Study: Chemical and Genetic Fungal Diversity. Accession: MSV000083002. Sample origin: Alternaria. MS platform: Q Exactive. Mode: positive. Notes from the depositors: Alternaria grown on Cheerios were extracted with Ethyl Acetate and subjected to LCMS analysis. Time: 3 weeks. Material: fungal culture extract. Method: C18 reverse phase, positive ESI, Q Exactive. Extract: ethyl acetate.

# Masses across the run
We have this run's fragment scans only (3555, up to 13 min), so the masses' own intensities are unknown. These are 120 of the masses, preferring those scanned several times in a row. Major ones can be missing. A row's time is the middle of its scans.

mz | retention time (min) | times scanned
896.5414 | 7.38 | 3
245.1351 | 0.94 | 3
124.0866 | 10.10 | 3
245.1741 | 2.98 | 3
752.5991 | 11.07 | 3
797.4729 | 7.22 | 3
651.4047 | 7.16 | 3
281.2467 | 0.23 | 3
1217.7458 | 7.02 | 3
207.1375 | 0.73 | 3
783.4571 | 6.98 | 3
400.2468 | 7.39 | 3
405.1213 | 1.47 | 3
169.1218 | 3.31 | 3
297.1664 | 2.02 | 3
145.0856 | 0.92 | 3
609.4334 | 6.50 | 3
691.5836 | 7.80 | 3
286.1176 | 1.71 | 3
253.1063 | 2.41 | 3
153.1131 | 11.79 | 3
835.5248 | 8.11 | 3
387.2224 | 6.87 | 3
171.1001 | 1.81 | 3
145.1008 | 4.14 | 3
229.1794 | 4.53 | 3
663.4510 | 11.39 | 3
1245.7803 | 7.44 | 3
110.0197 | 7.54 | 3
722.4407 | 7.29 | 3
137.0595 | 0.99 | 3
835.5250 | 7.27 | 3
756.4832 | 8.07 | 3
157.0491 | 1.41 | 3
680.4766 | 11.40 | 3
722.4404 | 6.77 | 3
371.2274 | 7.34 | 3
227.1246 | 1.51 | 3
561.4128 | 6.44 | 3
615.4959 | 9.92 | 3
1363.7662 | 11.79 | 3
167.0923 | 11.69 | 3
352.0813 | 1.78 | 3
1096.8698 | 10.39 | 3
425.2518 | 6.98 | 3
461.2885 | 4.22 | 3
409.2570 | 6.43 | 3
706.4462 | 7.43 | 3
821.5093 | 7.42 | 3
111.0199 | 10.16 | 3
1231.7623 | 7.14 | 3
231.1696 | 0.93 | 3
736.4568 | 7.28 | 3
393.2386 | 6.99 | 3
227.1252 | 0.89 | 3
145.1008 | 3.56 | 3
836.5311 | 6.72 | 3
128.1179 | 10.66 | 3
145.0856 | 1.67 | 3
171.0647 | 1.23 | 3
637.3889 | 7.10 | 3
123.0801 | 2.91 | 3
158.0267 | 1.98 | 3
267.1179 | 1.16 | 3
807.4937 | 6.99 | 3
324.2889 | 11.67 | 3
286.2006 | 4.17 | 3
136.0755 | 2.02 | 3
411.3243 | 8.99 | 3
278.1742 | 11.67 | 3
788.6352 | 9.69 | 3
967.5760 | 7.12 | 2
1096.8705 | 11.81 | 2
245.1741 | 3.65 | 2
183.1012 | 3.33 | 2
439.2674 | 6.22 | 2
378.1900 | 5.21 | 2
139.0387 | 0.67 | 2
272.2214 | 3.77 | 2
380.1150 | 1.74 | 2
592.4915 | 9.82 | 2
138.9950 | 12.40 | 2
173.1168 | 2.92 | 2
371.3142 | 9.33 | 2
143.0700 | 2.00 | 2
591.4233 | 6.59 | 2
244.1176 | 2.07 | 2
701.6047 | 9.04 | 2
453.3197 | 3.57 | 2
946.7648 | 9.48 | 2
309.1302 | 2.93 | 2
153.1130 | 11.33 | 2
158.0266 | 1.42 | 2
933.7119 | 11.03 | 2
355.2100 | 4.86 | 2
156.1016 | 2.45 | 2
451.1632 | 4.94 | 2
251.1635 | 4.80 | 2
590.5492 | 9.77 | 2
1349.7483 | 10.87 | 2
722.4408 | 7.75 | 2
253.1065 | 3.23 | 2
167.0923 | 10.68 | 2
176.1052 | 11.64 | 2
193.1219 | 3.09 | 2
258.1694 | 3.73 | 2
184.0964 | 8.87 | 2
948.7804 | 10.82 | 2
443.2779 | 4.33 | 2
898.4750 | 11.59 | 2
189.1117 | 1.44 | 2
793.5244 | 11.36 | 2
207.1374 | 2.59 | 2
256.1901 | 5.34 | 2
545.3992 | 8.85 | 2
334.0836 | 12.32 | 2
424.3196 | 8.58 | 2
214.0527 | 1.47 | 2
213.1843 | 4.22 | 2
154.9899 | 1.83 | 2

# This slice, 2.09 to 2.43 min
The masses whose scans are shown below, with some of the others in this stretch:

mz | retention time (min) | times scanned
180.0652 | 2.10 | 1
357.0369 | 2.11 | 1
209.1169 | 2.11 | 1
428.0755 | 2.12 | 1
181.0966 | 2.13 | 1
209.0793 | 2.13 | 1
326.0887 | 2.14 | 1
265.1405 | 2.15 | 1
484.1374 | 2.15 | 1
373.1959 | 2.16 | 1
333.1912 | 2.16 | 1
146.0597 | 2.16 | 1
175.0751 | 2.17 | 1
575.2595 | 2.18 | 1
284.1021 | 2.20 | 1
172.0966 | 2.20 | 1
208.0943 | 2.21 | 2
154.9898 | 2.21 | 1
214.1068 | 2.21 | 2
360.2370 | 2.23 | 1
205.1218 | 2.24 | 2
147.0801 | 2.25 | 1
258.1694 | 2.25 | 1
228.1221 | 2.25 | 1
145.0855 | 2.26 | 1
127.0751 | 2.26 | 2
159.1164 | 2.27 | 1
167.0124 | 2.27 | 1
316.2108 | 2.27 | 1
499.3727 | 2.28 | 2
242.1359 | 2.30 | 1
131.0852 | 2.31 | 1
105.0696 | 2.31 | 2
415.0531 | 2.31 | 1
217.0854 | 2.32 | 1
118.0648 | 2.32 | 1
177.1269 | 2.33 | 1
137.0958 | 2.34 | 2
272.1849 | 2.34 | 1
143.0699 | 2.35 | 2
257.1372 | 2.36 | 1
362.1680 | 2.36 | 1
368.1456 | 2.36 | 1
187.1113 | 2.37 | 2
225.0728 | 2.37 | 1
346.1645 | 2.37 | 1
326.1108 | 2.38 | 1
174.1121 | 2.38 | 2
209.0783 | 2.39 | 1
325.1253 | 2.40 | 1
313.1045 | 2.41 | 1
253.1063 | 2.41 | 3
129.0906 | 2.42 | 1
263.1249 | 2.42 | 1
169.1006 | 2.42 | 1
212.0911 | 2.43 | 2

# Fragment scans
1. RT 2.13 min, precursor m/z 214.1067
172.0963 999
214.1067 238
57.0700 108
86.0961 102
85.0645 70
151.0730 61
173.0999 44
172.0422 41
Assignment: The ion is C10H16NO4+. (p = 1.00).
Fragment ions:
214.1067 precursor
172.0963 C8H14NO3+ (loss of C2H2O)
86.0961 C5H12N+
85.0645 C5H9O+
57.0700 C4H9+

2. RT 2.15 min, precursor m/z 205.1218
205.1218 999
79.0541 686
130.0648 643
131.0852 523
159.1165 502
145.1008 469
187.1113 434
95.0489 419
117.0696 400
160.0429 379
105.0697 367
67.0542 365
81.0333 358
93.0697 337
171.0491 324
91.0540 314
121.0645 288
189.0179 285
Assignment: The ion is C13H17O2+. (p = 0.99).
Fragment ions:
205.1218 precursor
187.1113 C13H15O+ (loss of H2O)
159.1165 C12H15+ (loss of CH2O2)
145.1008 C11H13+ (loss of C2H4O2)
131.0852 C10H11+ (loss of C3H6O2)
121.0645 C8H9O+ (loss of C5H8O)
117.0696 C9H9+ (loss of C4H8O2)
105.0697 C8H9+
95.0489 C6H7O+
93.0697 C7H9+
91.0540 C7H7+
81.0333 C5H5O+
79.0541 C6H7+
67.0542 C5H7+

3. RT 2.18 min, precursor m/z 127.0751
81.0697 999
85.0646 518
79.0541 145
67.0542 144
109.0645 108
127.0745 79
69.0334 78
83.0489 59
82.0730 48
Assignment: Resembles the [M+H]+ spectrum of Benzyl alcohol (OCc1ccccc1, m/z 109.0648); the precursor differs by +H2O. That gives C7H11O2+. Probably water added: a hydrated form, or a less dehydrated ion of the same compound; the site is not known. Treat the relationship as a lead only.
Fragment ions:
127.0745 precursor
109.0645 C7H9O+ (loss of H2O)
85.0646 C5H9O+ (loss of C2H2O)
83.0489 C5H7O+ (loss of C2H4O)
81.0697 C6H9+ (loss of CH2O2)
79.0541 C6H7+ (loss of CH4O2)
67.0542 C5H7+ (loss of C2H4O2)

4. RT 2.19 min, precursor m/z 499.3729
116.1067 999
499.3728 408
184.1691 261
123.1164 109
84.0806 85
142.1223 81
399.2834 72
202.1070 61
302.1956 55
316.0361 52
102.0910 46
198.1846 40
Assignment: C27H51N2O6+; most likely C27H50N2O6 as [M+H]+. No structure assigned. (p = 0.94).
Fragment ions:
499.3728 precursor
399.2834 C21H39N2O5+
302.1956 C15H28NO5+
202.1070 C9H16NO4+
198.1846 C12H24NO+
184.1691 C11H22NO+
142.1223 C8H16NO+
123.1164 C9H15+
116.1067 C6H14NO+
102.0910 C5H12NO+
84.0806 C5H10N+

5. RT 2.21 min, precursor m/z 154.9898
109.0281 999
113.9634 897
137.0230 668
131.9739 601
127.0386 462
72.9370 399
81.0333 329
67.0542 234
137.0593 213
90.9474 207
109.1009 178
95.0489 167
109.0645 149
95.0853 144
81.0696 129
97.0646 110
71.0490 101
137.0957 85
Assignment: Probably not a sample metabolite as such: iron adduct ion, FeC4H7N2O+. (p = 0.93)

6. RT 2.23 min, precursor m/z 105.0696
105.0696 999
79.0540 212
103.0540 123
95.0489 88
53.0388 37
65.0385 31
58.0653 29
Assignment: The ion is C8H9+. (p = 1.00).
Fragment ions:
105.0696 precursor
79.0540 C6H7+ (loss of C2H2)
65.0385 C5H5+ (loss of C3H4)
53.0388 C4H5+ (loss of C4H4)

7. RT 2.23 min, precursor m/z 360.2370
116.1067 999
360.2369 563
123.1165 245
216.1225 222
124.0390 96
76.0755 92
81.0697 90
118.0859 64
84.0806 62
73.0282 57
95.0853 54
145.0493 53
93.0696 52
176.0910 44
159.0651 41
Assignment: C18H34NO6+; most likely C18H33NO6 as [M+H]+. No structure assigned. (p = 0.92).
Fragment ions:
360.2369 precursor
216.1225 C10H18NO4+
176.0910 C7H14NO4+
159.0651 C7H11O4+
145.0493 C6H9O4+
124.0390 C6H6NO2+
123.1165 C9H15+
118.0859 C5H12NO2+
116.1067 C6H14NO+
95.0853 C7H11+
93.0696 C7H9+
84.0806 C5H10N+
81.0697 C6H9+
76.0755 C3H10NO+
73.0282 C3H5O2+

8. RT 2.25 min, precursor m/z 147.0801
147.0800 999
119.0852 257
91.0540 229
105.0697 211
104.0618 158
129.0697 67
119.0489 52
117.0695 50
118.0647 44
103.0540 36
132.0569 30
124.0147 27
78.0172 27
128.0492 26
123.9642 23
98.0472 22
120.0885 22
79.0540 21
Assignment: The ion is C10H11O+. (p = 1.00).
Fragment ions:
147.0800 precursor
132.0569 C9H8O+•
129.0697 C10H9+ (loss of H2O)
119.0852 C9H11+ (loss of CO)
119.0489 C8H7O+ (loss of C2H4)
117.0695 C9H9+ (loss of CH2O)
105.0697 C8H9+ (loss of C2H2O)
104.0618 C8H8+•
103.0540 C8H7+ (loss of C2H4O)
91.0540 C7H7+ (loss of C3H4O)
79.0540 C6H7+ (loss of C4H4O)

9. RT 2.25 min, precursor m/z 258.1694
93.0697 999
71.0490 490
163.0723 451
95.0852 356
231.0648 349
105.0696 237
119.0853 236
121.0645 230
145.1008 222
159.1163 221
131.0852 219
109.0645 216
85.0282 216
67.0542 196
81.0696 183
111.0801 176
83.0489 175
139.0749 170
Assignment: C13H24NO4+; most likely C13H20O4 as [M+NH4]+. No structure assigned. (p = 0.98).
Fragment ions:
159.1163 C12H15+
145.1008 C11H13+
139.0749 C8H11O2+
131.0852 C10H11+
121.0645 C8H9O+
119.0853 C9H11+
111.0801 C7H11O+
109.0645 C7H9O+
105.0696 C8H9+
95.0852 C7H11+
93.0697 C7H9+
85.0282 C4H5O2+
83.0489 C5H7O+
81.0696 C6H9+
71.0490 C4H7O+
67.0542 C5H7+

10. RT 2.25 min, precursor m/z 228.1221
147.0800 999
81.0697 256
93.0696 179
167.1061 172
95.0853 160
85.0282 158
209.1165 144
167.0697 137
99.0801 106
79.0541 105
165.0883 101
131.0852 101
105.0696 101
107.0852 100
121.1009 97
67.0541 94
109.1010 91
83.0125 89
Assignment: C11H18NO4+; most likely C11H14O4 as [M+NH4]+. No structure assigned. (p = 0.90).
Fragment ions:
167.1061 C10H15O2+ (loss of CH3NO2)
167.0697 C9H11O3+ (loss of C2H7NO)
147.0800 C10H11O+
131.0852 C10H11+
109.1010 C8H13+
107.0852 C8H11+
105.0696 C8H9+
99.0801 C6H11O+
95.0853 C7H11+
93.0696 C7H9+
85.0282 C4H5O2+
83.0125 C4H3O2+
81.0697 C6H9+
79.0541 C6H7+
67.0541 C5H7+

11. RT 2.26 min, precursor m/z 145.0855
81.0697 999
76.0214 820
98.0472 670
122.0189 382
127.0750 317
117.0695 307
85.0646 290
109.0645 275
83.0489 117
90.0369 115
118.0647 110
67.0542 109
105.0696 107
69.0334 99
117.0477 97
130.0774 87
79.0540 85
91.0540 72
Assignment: Tentative composition C7H13O3+. This scan alone may not settle the call.

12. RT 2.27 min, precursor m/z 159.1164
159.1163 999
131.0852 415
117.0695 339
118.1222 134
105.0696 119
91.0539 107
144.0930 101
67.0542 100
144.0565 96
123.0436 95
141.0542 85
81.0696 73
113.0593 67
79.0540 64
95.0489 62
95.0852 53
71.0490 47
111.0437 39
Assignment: The ion is C12H15+. (p = 1.00).
Fragment ions:
159.1163 precursor
144.0930 C11H12+•
131.0852 C10H11+ (loss of C2H4)
117.0695 C9H9+ (loss of C3H6)
105.0696 C8H9+ (loss of C4H6)
95.0852 C7H11+ (loss of C5H4)
91.0539 C7H7+ (loss of C5H8)
81.0696 C6H9+ (loss of C6H6)
79.0540 C6H7+ (loss of C6H8)
67.0542 C5H7+ (loss of C7H8)

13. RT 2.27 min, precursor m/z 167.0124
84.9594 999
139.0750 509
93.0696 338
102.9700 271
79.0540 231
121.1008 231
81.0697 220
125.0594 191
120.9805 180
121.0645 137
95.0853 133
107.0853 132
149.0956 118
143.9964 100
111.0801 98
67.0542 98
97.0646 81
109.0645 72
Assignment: Probably not a sample metabolite as such: calcium adduct ion, CaC5H7N2O2+. This scan alone may not settle the call. (p = 0.87)

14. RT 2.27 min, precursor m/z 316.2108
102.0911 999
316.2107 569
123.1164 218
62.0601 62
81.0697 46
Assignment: C16H30NO5+; most likely C16H29NO5 as [M+H]+. No structure assigned. (p = 0.92).
Chance of each structure for C16H29NO5 [M+H]+:
COC(=O)CCC(=O)OCCN1C(C)(C)CC(O)CC1(C)C (0.11)
CC1(C)CC(OC(=O)CCCC(=O)O)CC(C)(C)N1CCO (in silico) (0.03)
COC(=O)CCC(=O)OC1CC(C)(C)N(CCO)C(C)(C)C1 (in silico) (0.03)
something else (0.83)
Fragment ions:
316.2107 precursor
123.1164 C9H15+
102.0911 C5H12NO+
81.0697 C6H9+
62.0601 C2H8NO+

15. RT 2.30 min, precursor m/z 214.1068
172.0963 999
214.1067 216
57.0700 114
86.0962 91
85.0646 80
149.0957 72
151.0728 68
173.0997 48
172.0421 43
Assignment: The ion is C10H16NO4+. (p = 1.00).
Fragment ions:
214.1067 precursor
172.0963 C8H14NO3+ (loss of C2H2O)
86.0962 C5H12N+
85.0646 C5H9O+
57.0700 C4H9+

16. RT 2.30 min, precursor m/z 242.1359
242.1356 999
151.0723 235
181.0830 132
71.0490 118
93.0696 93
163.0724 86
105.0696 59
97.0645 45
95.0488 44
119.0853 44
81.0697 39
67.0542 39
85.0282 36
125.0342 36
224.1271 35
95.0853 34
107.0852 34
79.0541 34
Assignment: Tentative composition C10H21NNaO4+. This ion alone may not settle the call. (p = 0.79).
Fragment ions:
242.1356 precursor
181.0830 C8H14NaO3+ (loss of C2H7NO)
151.0723 C7H12NaO2+ (loss of C3H9NO2)
119.0853 C9H11+
107.0852 C8H11+
105.0696 C8H9+
97.0645 C6H9O+
95.0853 C7H11+
95.0488 C6H7O+
93.0696 C7H9+
85.0282 C4H5O2+
81.0697 C6H9+
79.0541 C6H7+
71.0490 C4H7O+
67.0542 C5H7+

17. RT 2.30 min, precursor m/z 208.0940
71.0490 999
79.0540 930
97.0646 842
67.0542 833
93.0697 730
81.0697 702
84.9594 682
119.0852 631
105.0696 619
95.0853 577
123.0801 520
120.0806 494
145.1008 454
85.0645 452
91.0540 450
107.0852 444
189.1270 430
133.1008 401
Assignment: C9H15NNaO3+; most likely C9H15NO3 as [M+Na]+. No structure assigned. This ion alone may not settle the call. (p = 0.73).
Fragment ions:
123.0801 C8H11O+ (loss of CH4NNaO2)
120.0806 C8H10N+
119.0852 C9H11+
107.0852 C8H11+
105.0696 C8H9+
97.0646 C6H9O+
95.0853 C7H11+
93.0697 C7H9+
91.0540 C7H7+
85.0645 C5H9O+
81.0697 C6H9+
79.0540 C6H7+
71.0490 C4H7O+
67.0542 C5H7+

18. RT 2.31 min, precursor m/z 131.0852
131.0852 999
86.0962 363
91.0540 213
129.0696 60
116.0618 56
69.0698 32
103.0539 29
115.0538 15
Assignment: By mass alone: 129.0696 C10H9+, 103.0539 C8H7+, 91.0540 C7H7+. Often a marker: 91.0540 (benzyl or tropylium); isomers are possible. No formula scored well. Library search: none.

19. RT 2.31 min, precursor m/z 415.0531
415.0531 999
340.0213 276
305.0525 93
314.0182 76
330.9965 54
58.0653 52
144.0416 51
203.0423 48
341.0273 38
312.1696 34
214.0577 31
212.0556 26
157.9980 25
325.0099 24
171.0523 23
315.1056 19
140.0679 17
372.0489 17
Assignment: Precursor loses C2H5NO2 to 340.0213. By mass alone: 58.0653 C3H8N+. No formula scored well. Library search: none.

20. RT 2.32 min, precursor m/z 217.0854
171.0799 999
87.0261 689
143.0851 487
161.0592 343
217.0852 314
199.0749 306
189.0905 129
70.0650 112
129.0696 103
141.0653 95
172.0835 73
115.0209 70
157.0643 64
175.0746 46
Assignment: Precursor loses H2O to 199.0749, CO to 189.0905, CH2O2 to 171.0799, C2H2O3 to 143.0851. By mass alone: 143.0851 C11H11+, 141.0653 C6H9N2O2+, 129.0696 C10H9+, 70.0650 C4H8N+. No formula scored well. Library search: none.

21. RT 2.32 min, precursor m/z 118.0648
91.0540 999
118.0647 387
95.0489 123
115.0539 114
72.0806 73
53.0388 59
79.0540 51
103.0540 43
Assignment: The ion is C8H8N+. (p = 1.00).
Fragment ions:
118.0647 precursor
91.0540 C7H7+ (loss of HCN)
79.0540 C6H7+ (loss of C2HN)
53.0388 C4H5+ (loss of C4H3N)

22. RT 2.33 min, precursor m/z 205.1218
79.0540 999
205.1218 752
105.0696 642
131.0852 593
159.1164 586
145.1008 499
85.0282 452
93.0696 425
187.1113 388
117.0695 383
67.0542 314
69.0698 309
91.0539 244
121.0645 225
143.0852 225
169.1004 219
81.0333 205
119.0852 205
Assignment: The ion is C13H17O2+. (p = 1.00).
Chance of each structure for C13H18O3 [M+H-H2O]+:
Harzianolide, CC=CC=CCC1=C(CC(C)O)C(=O)OC1 (0.09)
CC12C=CC3(OO1)C(C)(C)CC=CC3(C)O2 (0.04)
something else (0.87)
Fragment ions:
205.1218 precursor
187.1113 C13H15O+ (loss of H2O)
169.1004 C13H13+ (loss of 2 H2O)
159.1164 C12H15+ (loss of CH2O2)
145.1008 C11H13+ (loss of C2H4O2)
143.0852 C11H11+ (loss of C2H6O2)
131.0852 C10H11+ (loss of C3H6O2)
121.0645 C8H9O+ (loss of C5H8O)
119.0852 C9H11+ (loss of C4H6O2)
117.0695 C9H9+ (loss of C4H8O2)
105.0696 C8H9+
93.0696 C7H9+
91.0539 C7H7+
85.0282 C4H5O2+
81.0333 C5H5O+
79.0540 C6H7+
69.0698 C5H9+
67.0542 C5H7+

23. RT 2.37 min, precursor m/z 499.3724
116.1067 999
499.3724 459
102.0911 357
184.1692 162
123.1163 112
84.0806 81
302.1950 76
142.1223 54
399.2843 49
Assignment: C27H51N2O6+; most likely C27H50N2O6 as [M+H]+. No structure assigned. (p = 0.97).
Fragment ions:
499.3724 precursor
399.2843 C21H39N2O5+
302.1950 C15H28NO5+
184.1692 C11H22NO+
142.1223 C8H16NO+
123.1163 C9H15+
116.1067 C6H14NO+
102.0911 C5H12NO+
84.0806 C5H10N+

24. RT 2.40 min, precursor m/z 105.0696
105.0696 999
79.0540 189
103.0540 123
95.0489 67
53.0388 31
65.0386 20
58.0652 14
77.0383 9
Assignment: The ion is C8H9+. (p = 1.00).
Fragment ions:
105.0696 precursor
79.0540 C6H7+ (loss of C2H2)
77.0383 C6H5+ (loss of C2H4)
65.0386 C5H5+ (loss of C3H4)
53.0388 C4H5+ (loss of C4H4)

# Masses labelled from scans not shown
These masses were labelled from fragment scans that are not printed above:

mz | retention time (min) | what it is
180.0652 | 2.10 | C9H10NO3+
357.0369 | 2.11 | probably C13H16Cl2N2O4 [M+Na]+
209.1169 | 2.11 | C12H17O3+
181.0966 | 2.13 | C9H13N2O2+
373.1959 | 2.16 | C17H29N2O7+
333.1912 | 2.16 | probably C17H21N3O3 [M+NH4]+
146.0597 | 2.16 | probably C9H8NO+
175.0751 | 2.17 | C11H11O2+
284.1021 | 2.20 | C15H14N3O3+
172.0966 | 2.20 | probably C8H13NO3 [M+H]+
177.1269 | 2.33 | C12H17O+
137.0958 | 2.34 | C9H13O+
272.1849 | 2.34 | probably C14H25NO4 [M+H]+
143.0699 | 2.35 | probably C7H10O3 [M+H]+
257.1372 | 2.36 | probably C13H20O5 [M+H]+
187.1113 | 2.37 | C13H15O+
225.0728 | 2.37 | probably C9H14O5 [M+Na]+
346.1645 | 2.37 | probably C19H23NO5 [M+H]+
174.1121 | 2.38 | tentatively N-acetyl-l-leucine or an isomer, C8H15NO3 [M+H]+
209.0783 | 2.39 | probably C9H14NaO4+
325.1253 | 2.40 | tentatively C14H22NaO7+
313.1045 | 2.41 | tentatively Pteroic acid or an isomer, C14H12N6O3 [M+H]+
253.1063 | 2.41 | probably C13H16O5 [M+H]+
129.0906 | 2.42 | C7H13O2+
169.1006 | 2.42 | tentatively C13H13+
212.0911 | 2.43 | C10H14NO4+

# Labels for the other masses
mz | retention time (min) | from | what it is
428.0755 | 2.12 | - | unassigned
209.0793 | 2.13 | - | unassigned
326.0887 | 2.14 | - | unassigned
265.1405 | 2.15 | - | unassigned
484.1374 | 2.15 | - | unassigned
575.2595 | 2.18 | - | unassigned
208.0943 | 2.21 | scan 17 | probably C9H15NO3 [M+Na]+
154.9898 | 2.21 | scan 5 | probably an iron adduct ion
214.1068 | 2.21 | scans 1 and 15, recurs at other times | C10H16NO4+ (perhaps background, or a peak's tail)
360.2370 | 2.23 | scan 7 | probably C18H33NO6 [M+H]+
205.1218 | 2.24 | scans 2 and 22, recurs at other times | C13H17O2+ (perhaps background, or a peak's tail)
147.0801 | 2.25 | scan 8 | C10H11O+
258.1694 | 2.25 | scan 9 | probably C13H20O4 [M+NH4]+
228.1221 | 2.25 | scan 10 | probably C11H14O4 [M+NH4]+
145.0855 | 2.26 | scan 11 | tentatively C7H13O3+
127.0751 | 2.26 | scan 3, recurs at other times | C7H11O2+ (perhaps background, or a peak's tail)
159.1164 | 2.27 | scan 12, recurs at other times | C12H15+ (perhaps background, or a peak's tail)
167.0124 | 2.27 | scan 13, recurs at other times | probably a calcium adduct ion (perhaps background, or a peak's tail)
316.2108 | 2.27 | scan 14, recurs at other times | probably C16H29NO5 [M+H]+ (perhaps background, or a peak's tail)
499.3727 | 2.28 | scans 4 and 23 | probably C27H50N2O6 [M+H]+
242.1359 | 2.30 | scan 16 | tentatively C10H21NNaO4+
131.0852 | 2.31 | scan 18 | unassigned
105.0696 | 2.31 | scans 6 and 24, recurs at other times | C8H9+ (perhaps background, or a peak's tail)
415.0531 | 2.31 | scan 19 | unassigned
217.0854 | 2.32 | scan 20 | unassigned
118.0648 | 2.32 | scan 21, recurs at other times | C8H8N+ (perhaps background, or a peak's tail)
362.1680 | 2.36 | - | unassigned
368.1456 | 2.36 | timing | probably [M+Na]+ of the molecule that gives 346.1645 (C19H23NO5)
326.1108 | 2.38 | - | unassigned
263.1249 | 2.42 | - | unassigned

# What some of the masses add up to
- At 2.37 min, 2 masses probably come from one molecule, C19H23NO5: 346.1645 [M+H]+ and 368.1456 [M+Na]+.